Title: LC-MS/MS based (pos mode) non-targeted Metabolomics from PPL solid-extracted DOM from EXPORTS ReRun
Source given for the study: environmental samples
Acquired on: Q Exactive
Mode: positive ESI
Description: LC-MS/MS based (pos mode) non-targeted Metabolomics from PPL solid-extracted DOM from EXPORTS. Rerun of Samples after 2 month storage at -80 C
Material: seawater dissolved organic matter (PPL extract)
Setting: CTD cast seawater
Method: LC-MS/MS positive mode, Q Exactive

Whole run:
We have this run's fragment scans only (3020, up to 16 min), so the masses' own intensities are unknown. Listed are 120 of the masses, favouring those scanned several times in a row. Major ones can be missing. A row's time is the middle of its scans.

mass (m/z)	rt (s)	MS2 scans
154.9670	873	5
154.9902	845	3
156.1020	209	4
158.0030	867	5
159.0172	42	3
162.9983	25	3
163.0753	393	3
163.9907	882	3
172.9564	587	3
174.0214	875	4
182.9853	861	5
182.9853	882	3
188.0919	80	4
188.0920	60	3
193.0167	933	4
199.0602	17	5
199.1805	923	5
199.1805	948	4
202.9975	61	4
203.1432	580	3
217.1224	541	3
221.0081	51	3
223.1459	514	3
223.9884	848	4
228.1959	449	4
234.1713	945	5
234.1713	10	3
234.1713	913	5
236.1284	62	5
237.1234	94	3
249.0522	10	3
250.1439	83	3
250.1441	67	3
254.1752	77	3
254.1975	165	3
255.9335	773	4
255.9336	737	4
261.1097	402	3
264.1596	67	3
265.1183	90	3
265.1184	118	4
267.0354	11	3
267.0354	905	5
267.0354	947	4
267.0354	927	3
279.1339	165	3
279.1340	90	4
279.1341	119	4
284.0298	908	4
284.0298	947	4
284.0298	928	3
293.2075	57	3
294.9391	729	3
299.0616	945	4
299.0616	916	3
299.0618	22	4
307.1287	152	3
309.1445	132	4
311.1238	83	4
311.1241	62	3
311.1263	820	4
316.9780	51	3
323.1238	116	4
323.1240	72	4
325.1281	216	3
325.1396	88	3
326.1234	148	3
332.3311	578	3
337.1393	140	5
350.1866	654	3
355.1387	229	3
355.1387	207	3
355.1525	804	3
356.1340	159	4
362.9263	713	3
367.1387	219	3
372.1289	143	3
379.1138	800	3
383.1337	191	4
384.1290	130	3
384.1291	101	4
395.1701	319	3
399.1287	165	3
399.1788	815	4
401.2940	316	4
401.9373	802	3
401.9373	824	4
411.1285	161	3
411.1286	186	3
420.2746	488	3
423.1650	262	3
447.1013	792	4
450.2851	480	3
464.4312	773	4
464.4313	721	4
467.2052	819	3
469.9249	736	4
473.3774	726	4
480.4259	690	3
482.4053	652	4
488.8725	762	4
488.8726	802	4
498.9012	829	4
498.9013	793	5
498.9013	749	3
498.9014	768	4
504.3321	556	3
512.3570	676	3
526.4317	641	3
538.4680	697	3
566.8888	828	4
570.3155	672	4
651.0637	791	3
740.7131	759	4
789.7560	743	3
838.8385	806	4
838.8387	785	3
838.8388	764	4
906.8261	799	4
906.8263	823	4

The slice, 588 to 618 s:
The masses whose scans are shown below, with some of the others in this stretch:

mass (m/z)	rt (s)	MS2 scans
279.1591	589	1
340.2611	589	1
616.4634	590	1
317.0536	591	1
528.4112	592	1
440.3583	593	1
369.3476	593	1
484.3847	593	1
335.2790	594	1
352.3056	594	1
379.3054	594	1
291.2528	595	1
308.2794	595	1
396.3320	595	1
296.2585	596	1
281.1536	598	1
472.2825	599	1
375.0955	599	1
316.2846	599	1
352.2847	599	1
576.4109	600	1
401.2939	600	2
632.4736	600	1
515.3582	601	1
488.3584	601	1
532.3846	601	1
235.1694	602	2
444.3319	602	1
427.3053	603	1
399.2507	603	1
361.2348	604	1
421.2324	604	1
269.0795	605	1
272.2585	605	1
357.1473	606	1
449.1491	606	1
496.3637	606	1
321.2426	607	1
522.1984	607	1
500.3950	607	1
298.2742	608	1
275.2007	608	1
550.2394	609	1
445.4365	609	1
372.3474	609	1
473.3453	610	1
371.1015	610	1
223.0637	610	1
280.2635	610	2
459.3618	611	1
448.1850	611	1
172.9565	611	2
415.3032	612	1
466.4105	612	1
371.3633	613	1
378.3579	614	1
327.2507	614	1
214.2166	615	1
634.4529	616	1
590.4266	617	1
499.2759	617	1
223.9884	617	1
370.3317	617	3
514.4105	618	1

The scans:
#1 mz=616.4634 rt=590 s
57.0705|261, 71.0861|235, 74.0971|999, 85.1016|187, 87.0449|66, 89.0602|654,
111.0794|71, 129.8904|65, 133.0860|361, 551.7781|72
Best ion formula, uncertain: C30H66NO11+. Estimated probability 0.86. Likely class: Organooxygen compounds.
Fragment ions:
- 133.0860 C6H13O3+
- 89.0602 C4H9O2+
- 87.0449 C4H7O2+
- 85.1016 C6H13+
- 71.0861 C5H11+
- 57.0705 C4H9+

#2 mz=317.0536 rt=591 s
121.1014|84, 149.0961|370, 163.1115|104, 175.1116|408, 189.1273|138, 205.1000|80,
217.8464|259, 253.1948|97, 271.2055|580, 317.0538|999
No confident match or formula.

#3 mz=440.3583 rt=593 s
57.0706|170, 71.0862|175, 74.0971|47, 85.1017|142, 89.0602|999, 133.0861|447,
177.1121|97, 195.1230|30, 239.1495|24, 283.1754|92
[M+NH4]+ of C22H46O7; a weak lead is CCCCCCCCCCOCCOCCOCCOCCOCCOCCO or something close to it. Estimated probability 0.63. Likely class: Organooxygen compounds.
Fragment ions:
- 283.1754 C12H27O7+ (loss of C10H23N)
- 177.1121 C8H17O4+
- 133.0861 C6H13O3+
- 89.0602 C4H9O2+
- 85.1017 C6H13+
- 71.0862 C5H11+
- 57.0706 C4H9+

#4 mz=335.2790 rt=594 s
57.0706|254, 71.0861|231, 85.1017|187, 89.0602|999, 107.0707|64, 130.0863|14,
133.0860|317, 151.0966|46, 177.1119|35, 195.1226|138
[M+H]+ of C18H38O5; a weak lead is 2-[2-[2-(2-decoxyethoxy)ethoxy]ethoxy]ethanol, CCCCCCCCCCOCCOCCOCCOCCO or something close to it. Estimated probability 0.70. Likely class: Organooxygen compounds.
Fragment ions:
- 195.1226 C8H19O5+ (loss of C10H20)
- 151.0966 C6H15O4+ (loss of C12H24O)
- 107.0707 C4H11O3+
- 85.1017 C6H13+
- 71.0861 C5H11+
- 57.0706 C4H9+

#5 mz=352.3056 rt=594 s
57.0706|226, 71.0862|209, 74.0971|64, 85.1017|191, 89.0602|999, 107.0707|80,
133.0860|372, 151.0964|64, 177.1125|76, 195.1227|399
Elutes with scan 4, and together they fit one molecule, C18H38O5, as [M+H]+ there and [M+NH4]+ here. [M+NH4]+ of C18H38O5; a weak lead is 2-[2-[2-(2-decoxyethoxy)ethoxy]ethoxy]ethanol, CCCCCCCCCCOCCOCCOCCOCCO or something close to it. Estimated probability 0.58. Likely class: Organooxygen compounds.
Fragment ions:
- 195.1227 C8H19O5+ (loss of C10H23N)
- 151.0964 C6H15O4+
- 107.0707 C4H11O3+
- 85.1017 C6H13+
- 71.0862 C5H11+
- 57.0706 C4H9+

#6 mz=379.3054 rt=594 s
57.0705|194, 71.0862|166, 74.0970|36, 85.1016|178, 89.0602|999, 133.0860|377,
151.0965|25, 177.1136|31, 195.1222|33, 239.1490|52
[M+H]+ of C20H42O6; a weak lead is 2-[2-[2-[2-(2-decoxyethoxy)ethoxy]ethoxy]ethoxy]ethanol, CCCCCCCCCCOCCOCCOCCOCCOCCO or something close to it. Estimated probability 0.62. Likely class: Organooxygen compounds.
Fragment ions:
- 239.1490 C10H23O6+ (loss of C10H20)
- 133.0860 C6H13O3+
- 89.0602 C4H9O2+
- 85.1016 C6H13+
- 71.0862 C5H11+
- 57.0705 C4H9+

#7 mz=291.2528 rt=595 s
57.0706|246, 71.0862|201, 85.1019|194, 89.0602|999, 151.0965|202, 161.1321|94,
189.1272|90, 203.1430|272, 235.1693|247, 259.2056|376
[M+H]+ of C16H34O4; a weak lead is 2-[2-(2-decoxyethoxy)ethoxy]ethanol, CCCCCCCCCCOCCOCCOCCO or something close to it. Estimated probability 0.51. Likely class: Organooxygen compounds.
Fragment ions:
- 151.0965 C6H15O4+ (loss of C10H20)
- 85.1019 C6H13+
- 71.0862 C5H11+
- 57.0706 C4H9+
Structure candidates for C16H34O4 [M+H]+, most likely first:
- 2-[2-(2-decoxyethoxy)ethoxy]ethanol, CCCCCCCCCCOCCOCCOCCO, p=41%
- 2-[2-[2-(8-methylnonoxy)ethoxy]ethoxy]ethanol, CC(C)CCCCCCCOCCOCCOCCO, p=3%
- not listed, p=56%

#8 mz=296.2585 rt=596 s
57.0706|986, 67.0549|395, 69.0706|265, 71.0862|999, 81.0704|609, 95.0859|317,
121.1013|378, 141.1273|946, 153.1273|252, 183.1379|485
Likely formula C18H30O2 ([M+NH4]+, ion C18H34NO2+). Estimated probability 0.71.
Fragment ions:
- 183.1379 C11H19O2+ (loss of C7H15N)
- 153.1273 C10H17O+ (loss of C8H17NO)
- 141.1273 C9H17O+ (loss of C9H17NO)
- 121.1013 C9H13+ (loss of C9H21NO2)
- 95.0859 C7H11+
- 81.0704 C6H9+
- 71.0862 C5H11+
- 69.0706 C5H9+
- 67.0549 C5H7+
- 57.0706 C4H9+

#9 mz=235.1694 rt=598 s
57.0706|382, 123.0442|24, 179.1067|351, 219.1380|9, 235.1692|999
Likely 3,5-Ditert-butyl-4-hydroxybenzaldehyde, CC(C)(C)c1cc(C=O)cc(C(C)(C)C)c1O (C15H22O2, [M+H]+). Estimated probability 0.88.
Fragment ions:
- 235.1692 C15H23O2+ precursor
- 179.1067 C11H15O2+ (piece *c1cc(C=O)cc(C(C)(C)C)c1O)
- 123.0442 C7H7O2+ (loss of C8H16)
- 57.0706 C4H9+ (piece *C(C)(C)C)
Structure candidates for C15H22O2 [M+H]+, most likely first:
- 3,5-Ditert-butyl-4-hydroxybenzaldehyde, CC(C)(C)c1cc(C=O)cc(C(C)(C)C)c1O, p=88%
- 3,5-Di-tert-butylsalicylaldehyde, CC(C)(C)c1cc(C=O)c(O)c(C(C)(C)C)c1, p=6%
- not listed, p=6%

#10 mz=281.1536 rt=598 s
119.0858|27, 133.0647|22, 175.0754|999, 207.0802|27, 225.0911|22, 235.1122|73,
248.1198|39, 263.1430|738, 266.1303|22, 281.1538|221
Likely formula C19H20O2 ([M+H]+, ion C19H21O2+). Estimated probability 0.84.
Fragment ions:
- 281.1538 C19H21O2+ precursor
- 263.1430 C19H19O+ (loss of H2O)
- 235.1122 C17H15O+ (loss of C2H6O)
- 175.0754 C11H11O2+ (loss of C8H10)

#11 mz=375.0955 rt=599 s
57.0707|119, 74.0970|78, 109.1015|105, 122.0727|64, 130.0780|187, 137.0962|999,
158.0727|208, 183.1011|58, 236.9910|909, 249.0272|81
Fragments with one fitting formula: 137.0962 C9H13O+, 109.1015 C8H13+, 74.0970 C4H12N+. Tentative formulas, best first: C19H16N2NaO5+, score 0.24.

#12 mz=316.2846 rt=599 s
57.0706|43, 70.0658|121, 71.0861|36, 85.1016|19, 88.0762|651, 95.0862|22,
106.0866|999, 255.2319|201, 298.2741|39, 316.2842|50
Likely formula C18H37NO3 ([M+H]+, ion C18H38NO3+). Estimated probability 1.00. Likely class: Fatty Acyls.
Fragment ions:
- 316.2842 C18H38NO3+ precursor
- 255.2319 C16H31O2+ (loss of C2H7NO)
- 106.0866 C4H12NO2+
- 88.0762 C4H10NO+
- 70.0658 C4H8N+
- 57.0706 C4H9+

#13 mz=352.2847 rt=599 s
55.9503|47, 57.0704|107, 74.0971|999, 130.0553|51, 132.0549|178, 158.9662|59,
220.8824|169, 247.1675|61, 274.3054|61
Tentative formulas, best first: C21H38NO3+, score 0.73. If right, neutral C21H37NO3, [M+H]+. Under C21H38NO3+: peaks explained: 74.0971 C4H12N+, 57.0704 C4H9+.

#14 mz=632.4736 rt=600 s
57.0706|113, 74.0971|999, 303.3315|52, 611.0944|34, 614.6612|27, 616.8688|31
Fragments with one fitting formula: 74.0971 C4H12N+. Tentative formulas, best first: C34H66NO9+, score 0.35.

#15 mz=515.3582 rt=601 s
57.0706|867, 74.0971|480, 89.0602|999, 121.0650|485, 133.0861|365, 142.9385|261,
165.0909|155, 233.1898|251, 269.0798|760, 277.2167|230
Tentatively CC(C)(C)CC(C)(C)c1ccc(OCCOCCOCCOCCOCCOCCOCCO)cc1 (C28H50O8, [M+H]+). Estimated probability 0.69. Likely class: Benzene and substituted derivatives.
Fragment ions:
- 277.2167 C18H29O2+
- 233.1898 C16H25O+
- 165.0909 C10H13O2+
- 121.0650 C8H9O+
- 57.0706 C4H9+
Structure candidates for C28H50O8 [M+H]+, most likely first:
- CC(C)(C)CC(C)(C)c1ccc(OCCOCCOCCOCCOCCOCCOCCO)cc1, p=69%
- not listed, p=31%

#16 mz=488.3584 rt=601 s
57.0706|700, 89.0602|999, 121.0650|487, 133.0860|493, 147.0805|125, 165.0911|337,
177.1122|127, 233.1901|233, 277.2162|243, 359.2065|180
Likely CC(C)(C)CC(C)(C)c1ccc(OCCOCCOCCOCCOCCOCCO)cc1 (C26H46O7, [M+NH4]+). Estimated probability 0.78. Likely class: Benzene and substituted derivatives.
Fragment ions:
- 233.1901 C16H25O+ (piece *CCOc1ccc(C(C)(C)CC(C)(C)C)cc1)
- 165.0911 C10H13O2+
- 147.0805 C10H11O+
- 121.0650 C8H9O+
- 57.0706 C4H9+ (piece *C(C)(C)C)
Structure candidates for C26H46O7 [M+NH4]+, most likely first:
- CC(C)(C)CC(C)(C)c1ccc(OCCOCCOCCOCCOCCOCCO)cc1, p=78%
- not listed, p=22%

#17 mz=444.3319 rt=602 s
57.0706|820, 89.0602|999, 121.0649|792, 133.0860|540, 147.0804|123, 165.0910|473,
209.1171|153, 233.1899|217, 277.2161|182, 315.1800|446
Likely CC(C)(C)CC(C)(C)c1ccc(OCCOCCOCCOCCOCCO)cc1 (C24H42O6, [M+NH4]+). Estimated probability 0.77. Likely class: Benzene and substituted derivatives.
Fragment ions:
- 233.1899 C16H25O+ (piece *CCOc1ccc(C(C)(C)CC(C)(C)C)cc1)
- 209.1171 C12H17O3+
- 165.0910 C10H13O2+
- 147.0804 C10H11O+
- 121.0649 C8H9O+
- 57.0706 C4H9+ (piece *C(C)(C)C)
Structure candidates for C24H42O6 [M+NH4]+, most likely first:
- CC(C)(C)CC(C)(C)c1ccc(OCCOCCOCCOCCOCCO)cc1, p=77%
- not listed, p=23%

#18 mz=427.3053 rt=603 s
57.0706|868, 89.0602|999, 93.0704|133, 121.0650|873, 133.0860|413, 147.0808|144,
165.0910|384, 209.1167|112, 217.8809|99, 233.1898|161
Comes out with scan 17, and together they fit one molecule, C24H42O6, as [M+NH4]+ there and [M+H]+ here. Tentatively CC(C)(C)CC(C)(C)c1ccc(OCCOCCOCCOCCOCCO)cc1 (C24H42O6, [M+H]+). Estimated probability 0.69. Likely class: Benzene and substituted derivatives.
Fragment ions:
- 165.0910 C10H13O2+
- 147.0808 C10H11O+
- 121.0650 C8H9O+
- 93.0704 C7H9+
- 57.0706 C4H9+
Structure candidates for C24H42O6 [M+H]+, most likely first:
- CC(C)(C)CC(C)(C)c1ccc(OCCOCCOCCOCCOCCO)cc1, p=69%
- not listed, p=31%

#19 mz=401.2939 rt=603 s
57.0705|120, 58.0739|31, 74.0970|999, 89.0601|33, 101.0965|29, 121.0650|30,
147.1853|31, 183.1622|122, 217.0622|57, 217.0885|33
Fragments with one fitting formula: 74.0970 C4H12N+, 57.0705 C4H9+.

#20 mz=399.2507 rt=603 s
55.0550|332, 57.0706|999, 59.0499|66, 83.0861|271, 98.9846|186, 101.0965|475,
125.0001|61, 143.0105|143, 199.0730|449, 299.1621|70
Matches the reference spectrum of Tri(butoxyethyl)phosphate. Formula C18H39O7P, ion [M+H]+, structure CCCCOCCOP(=O)(OCCOCCCC)OCCOCCCC. Compound class: Organic acids and derivatives > Organic phosphoric acids and derivatives.
Fragment ions:
- 299.1621 C12H28O6P+ (loss of C6H12O)
- 199.0730 C6H16O5P+
- 143.0105 C2H8O5P+
- 125.0001 C2H6O4P+
- 101.0965 C6H13O+
- 98.9846 H4O4P+
- 83.0861 C6H11+
- 59.0499 C3H7O+
- 57.0706 C4H9+
- 55.0550 C4H7+

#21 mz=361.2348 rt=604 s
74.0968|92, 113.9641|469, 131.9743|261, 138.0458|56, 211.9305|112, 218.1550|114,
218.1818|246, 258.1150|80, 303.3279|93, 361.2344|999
Ion formula C20H34NaO4+; adduct and structure open. Another ion of the same compound would help confirm this. Some main peaks are unassigned, so the spectrum may be mixed.

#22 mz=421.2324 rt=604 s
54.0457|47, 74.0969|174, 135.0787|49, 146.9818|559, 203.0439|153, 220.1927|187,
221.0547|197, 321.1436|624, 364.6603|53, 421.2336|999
Appears at about the same time as scan 20, and together they fit one molecule, C18H39O7P, as [M+H]+ there and [M+Na]+ here. Tentatively Tri(butoxyethyl)phosphate, CCCCOCCOP(=O)(OCCOCCCC)OCCOCCCC (C18H39O7P, [M+Na]+).

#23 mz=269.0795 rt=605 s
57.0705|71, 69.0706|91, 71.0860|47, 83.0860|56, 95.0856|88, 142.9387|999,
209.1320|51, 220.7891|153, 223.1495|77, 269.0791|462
Fragments with one fitting formula: 95.0856 C7H11+, 83.0860 C6H11+, 57.0705 C4H9+.

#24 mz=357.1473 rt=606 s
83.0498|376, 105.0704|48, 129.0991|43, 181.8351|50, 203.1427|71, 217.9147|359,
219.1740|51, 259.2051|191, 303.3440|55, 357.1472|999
Fragments with one fitting formula: 105.0704 C8H9+, 83.0498 C5H7O+.

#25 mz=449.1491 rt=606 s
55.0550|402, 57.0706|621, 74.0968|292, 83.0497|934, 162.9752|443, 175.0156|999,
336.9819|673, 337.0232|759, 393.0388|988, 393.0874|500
Precursor loses C4H8 to 393.0874. Fragments with one fitting formula: 83.0497 C5H7O+, 74.0968 C4H12N+.

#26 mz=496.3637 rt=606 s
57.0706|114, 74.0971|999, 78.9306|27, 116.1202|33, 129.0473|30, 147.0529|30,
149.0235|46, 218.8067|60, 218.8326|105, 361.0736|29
Fragments with one fitting formula: 74.0971 C4H12N+. Tentative formulas, best first: C28H50NO6+, score 0.43.

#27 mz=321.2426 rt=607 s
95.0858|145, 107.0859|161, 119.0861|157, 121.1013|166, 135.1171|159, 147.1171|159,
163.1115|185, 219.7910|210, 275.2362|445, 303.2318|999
Ion formula C20H33O3+; adduct and structure open.

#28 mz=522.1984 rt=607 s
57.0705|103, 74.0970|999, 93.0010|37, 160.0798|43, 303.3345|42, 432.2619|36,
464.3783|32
Tentative formulas, best first: C26H36NO6S2+, score 0.51. If right, neutral C26H35NO6S2, [M+H]+. Under C26H36NO6S2+: peaks explained: 160.0798 C7H14NOS+, 74.0970 C4H12N+, 57.0705 C4H9+.

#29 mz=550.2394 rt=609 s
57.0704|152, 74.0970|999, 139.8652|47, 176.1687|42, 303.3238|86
Fragments with one fitting formula: 74.0970 C4H12N+, 57.0704 C4H9+.

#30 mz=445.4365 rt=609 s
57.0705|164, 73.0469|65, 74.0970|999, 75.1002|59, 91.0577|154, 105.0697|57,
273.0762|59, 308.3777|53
Tentative formulas, best first: C26H57N2O3+, score 0.56. If right, neutral C26H56N2O3, [M+H]+. Under C26H57N2O3+: fragments: 105.0697 C8H9+, 74.0970 C4H12N+, 57.0705 C4H9+.

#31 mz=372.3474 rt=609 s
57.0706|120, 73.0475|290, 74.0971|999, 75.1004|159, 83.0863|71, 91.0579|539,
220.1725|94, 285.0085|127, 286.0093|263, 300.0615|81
Best ion formula, uncertain: C22H46NO3+. Some main peaks are unassigned, so the spectrum may be mixed.

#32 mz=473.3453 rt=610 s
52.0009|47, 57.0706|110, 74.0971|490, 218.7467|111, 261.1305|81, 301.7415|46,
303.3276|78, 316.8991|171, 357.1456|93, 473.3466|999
Best ion formula, uncertain: C24H50NaO7+. Another ion of the same compound would help confirm this.

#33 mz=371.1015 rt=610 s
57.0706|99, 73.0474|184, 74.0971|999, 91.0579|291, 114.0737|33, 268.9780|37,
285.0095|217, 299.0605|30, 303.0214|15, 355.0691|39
Fragments with one fitting formula: 74.0971 C4H12N+. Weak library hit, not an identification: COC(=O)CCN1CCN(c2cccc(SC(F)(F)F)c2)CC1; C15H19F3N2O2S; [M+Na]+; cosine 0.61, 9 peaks.

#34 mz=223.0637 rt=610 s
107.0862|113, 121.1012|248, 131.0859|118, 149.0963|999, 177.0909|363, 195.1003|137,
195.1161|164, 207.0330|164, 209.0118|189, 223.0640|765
Fragments with one fitting formula: 131.0859 C10H11+, 107.0862 C8H11+.

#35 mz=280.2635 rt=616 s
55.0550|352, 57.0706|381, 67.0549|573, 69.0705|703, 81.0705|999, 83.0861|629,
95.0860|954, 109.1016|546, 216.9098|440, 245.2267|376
A weak lead: FA 18:2 amide, C18H33NO, [M+H]+. Estimated probability 0.66.
Fragment ions:
- 245.2267 C18H29+ (loss of H2O + NH3)
- 109.1016 C8H13+ (loss of C10H21NO)
- 95.0860 C7H11+ (loss of C11H23NO)
- 83.0861 C6H11+ (loss of C12H23NO)
- 81.0705 C6H9+ (loss of C12H25NO)
- 69.0705 C5H9+
- 67.0549 C5H7+
- 57.0706 C4H9+
- 55.0550 C4H7+

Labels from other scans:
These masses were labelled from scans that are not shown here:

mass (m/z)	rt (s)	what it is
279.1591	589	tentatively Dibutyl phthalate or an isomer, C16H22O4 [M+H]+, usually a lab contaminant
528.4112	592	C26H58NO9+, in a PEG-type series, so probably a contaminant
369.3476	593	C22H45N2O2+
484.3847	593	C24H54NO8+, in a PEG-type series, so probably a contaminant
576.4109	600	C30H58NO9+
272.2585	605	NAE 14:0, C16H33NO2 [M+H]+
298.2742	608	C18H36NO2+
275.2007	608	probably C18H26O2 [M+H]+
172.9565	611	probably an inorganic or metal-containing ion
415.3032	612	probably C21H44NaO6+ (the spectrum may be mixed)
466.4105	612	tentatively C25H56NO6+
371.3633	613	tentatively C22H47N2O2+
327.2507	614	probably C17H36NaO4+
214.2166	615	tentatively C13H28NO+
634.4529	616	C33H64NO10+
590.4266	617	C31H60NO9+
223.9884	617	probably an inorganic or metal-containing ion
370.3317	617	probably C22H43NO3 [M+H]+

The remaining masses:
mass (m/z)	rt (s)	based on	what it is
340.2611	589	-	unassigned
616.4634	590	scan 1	tentatively C30H66NO11+
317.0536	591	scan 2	unassigned
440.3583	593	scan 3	tentatively CCCCCCCCCCOCCOCCOCCOCCOCCOCCO or an isomer, C22H46O7 [M+NH4]+, usually a lab contaminant
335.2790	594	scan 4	tentatively 2-[2-[2-(2-decoxyethoxy)ethoxy]ethoxy]ethanol or an isomer, C18H38O5 [M+H]+, usually a lab contaminant
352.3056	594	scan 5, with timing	probably [M+NH4]+ of the molecule that gives 335.2790 (C18H38O5), usually a lab contaminant
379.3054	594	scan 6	tentatively 2-[2-[2-[2-(2-decoxyethoxy)ethoxy]ethoxy]ethoxy]ethanol or an isomer, C20H42O6 [M+H]+, usually a lab contaminant
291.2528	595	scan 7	tentatively 2-[2-(2-decoxyethoxy)ethoxy]ethanol or an isomer, C16H34O4 [M+H]+, usually a lab contaminant
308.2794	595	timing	probably [M+NH4]+ of the molecule that gives 291.2528 (tentatively 2-[2-(2-decoxyethoxy)ethoxy]ethanol or an isomer), usually a lab contaminant
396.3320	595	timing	probably [M+NH4]+ of the molecule that gives 379.3054 (C20H42O6), usually a lab contaminant
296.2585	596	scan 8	probably C18H30O2 [M+NH4]+
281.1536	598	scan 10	probably C19H20O2 [M+H]+
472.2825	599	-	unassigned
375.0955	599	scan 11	unassigned
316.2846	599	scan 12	probably C18H37NO3 [M+H]+
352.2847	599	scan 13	unassigned
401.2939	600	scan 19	unassigned
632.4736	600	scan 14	unassigned
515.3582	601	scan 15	tentatively CC(C)(C)CC(C)(C)c1ccc(OCCOCCOCCOCCOCCOCCOCCO)cc1, C28H50O8 [M+H]+, usually a lab contaminant
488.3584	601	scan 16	likely CC(C)(C)CC(C)(C)c1ccc(OCCOCCOCCOCCOCCOCCO)cc1, C26H46O7 [M+NH4]+, usually a lab contaminant
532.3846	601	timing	probably [M+NH4]+ of the molecule that gives 515.3582 (C28H50O8), usually a lab contaminant
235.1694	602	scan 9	likely 3,5-Ditert-butyl-4-hydroxybenzaldehyde, C15H22O2 [M+H]+, usually a lab contaminant
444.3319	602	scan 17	likely CC(C)(C)CC(C)(C)c1ccc(OCCOCCOCCOCCOCCO)cc1, C24H42O6 [M+NH4]+, usually a lab contaminant
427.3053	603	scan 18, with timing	probably [M+H]+ of the molecule that gives 444.3319 (likely CC(C)(C)CC(C)(C)c1ccc(OCCOCCOCCOCCOCCO)cc1), usually a lab contaminant
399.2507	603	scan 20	putatively Tri(butoxyethyl)phosphate, C18H39O7P [M+H]+, usually a lab contaminant
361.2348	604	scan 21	probably C20H34NaO4+ (the spectrum may be mixed)
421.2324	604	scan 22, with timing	probably [M+Na]+ of the molecule that gives 399.2507 (putatively Tri(butoxyethyl)phosphate), usually a lab contaminant
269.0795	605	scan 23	unassigned
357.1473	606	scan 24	unassigned
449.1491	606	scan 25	unassigned
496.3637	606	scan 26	unassigned
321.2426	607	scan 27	probably C20H33O3+
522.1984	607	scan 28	unassigned
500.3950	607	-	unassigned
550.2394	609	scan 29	unassigned
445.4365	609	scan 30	unassigned
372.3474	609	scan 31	tentatively C22H46NO3+ (the spectrum may be mixed)
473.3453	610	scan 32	tentatively C24H50NaO7+
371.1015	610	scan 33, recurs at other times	unassigned (perhaps background, or a peak's tail)
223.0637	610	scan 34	unassigned
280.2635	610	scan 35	tentatively FA 18:2 amide, C18H33NO [M+H]+
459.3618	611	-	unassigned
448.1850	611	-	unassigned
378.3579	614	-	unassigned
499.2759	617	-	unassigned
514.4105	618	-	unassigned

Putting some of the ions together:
- At 594 s, 2 masses probably come from one molecule, tentatively 2-[2-[2-(2-decoxyethoxy)ethoxy]ethoxy]ethanol or an isomer (C18H38O5), usually a lab contaminant: 335.2790 [M+H]+ and 352.3056 [M+NH4]+.
- At 594 s, 2 masses probably come from one molecule, tentatively 2-[2-[2-[2-(2-decoxyethoxy)ethoxy]ethoxy]ethoxy]ethanol or an isomer (C20H42O6), usually a lab contaminant: 379.3054 [M+H]+ and 396.3320 [M+NH4]+.
- At 595 s, 2 masses probably come from one molecule, tentatively 2-[2-(2-decoxyethoxy)ethoxy]ethanol or an isomer (C16H34O4), usually a lab contaminant: 291.2528 [M+H]+ and 308.2794 [M+NH4]+.
- At 601 s, 2 masses probably come from one molecule, tentatively CC(C)(C)CC(C)(C)c1ccc(OCCOCCOCCOCCOCCOCCOCCO)cc1 (C28H50O8), usually a lab contaminant: 515.3582 [M+H]+ and 532.3846 [M+NH4]+.
- At 602 s, 2 masses probably come from one molecule, likely CC(C)(C)CC(C)(C)c1ccc(OCCOCCOCCOCCOCCO)cc1 (C24H42O6), usually a lab contaminant: 444.3319 [M+NH4]+ and 427.3053 [M+H]+.
- At 603 s, 2 masses probably come from one molecule, putatively Tri(butoxyethyl)phosphate (C18H39O7P), usually a lab contaminant: 399.2507 [M+H]+ and 421.2324 [M+Na]+.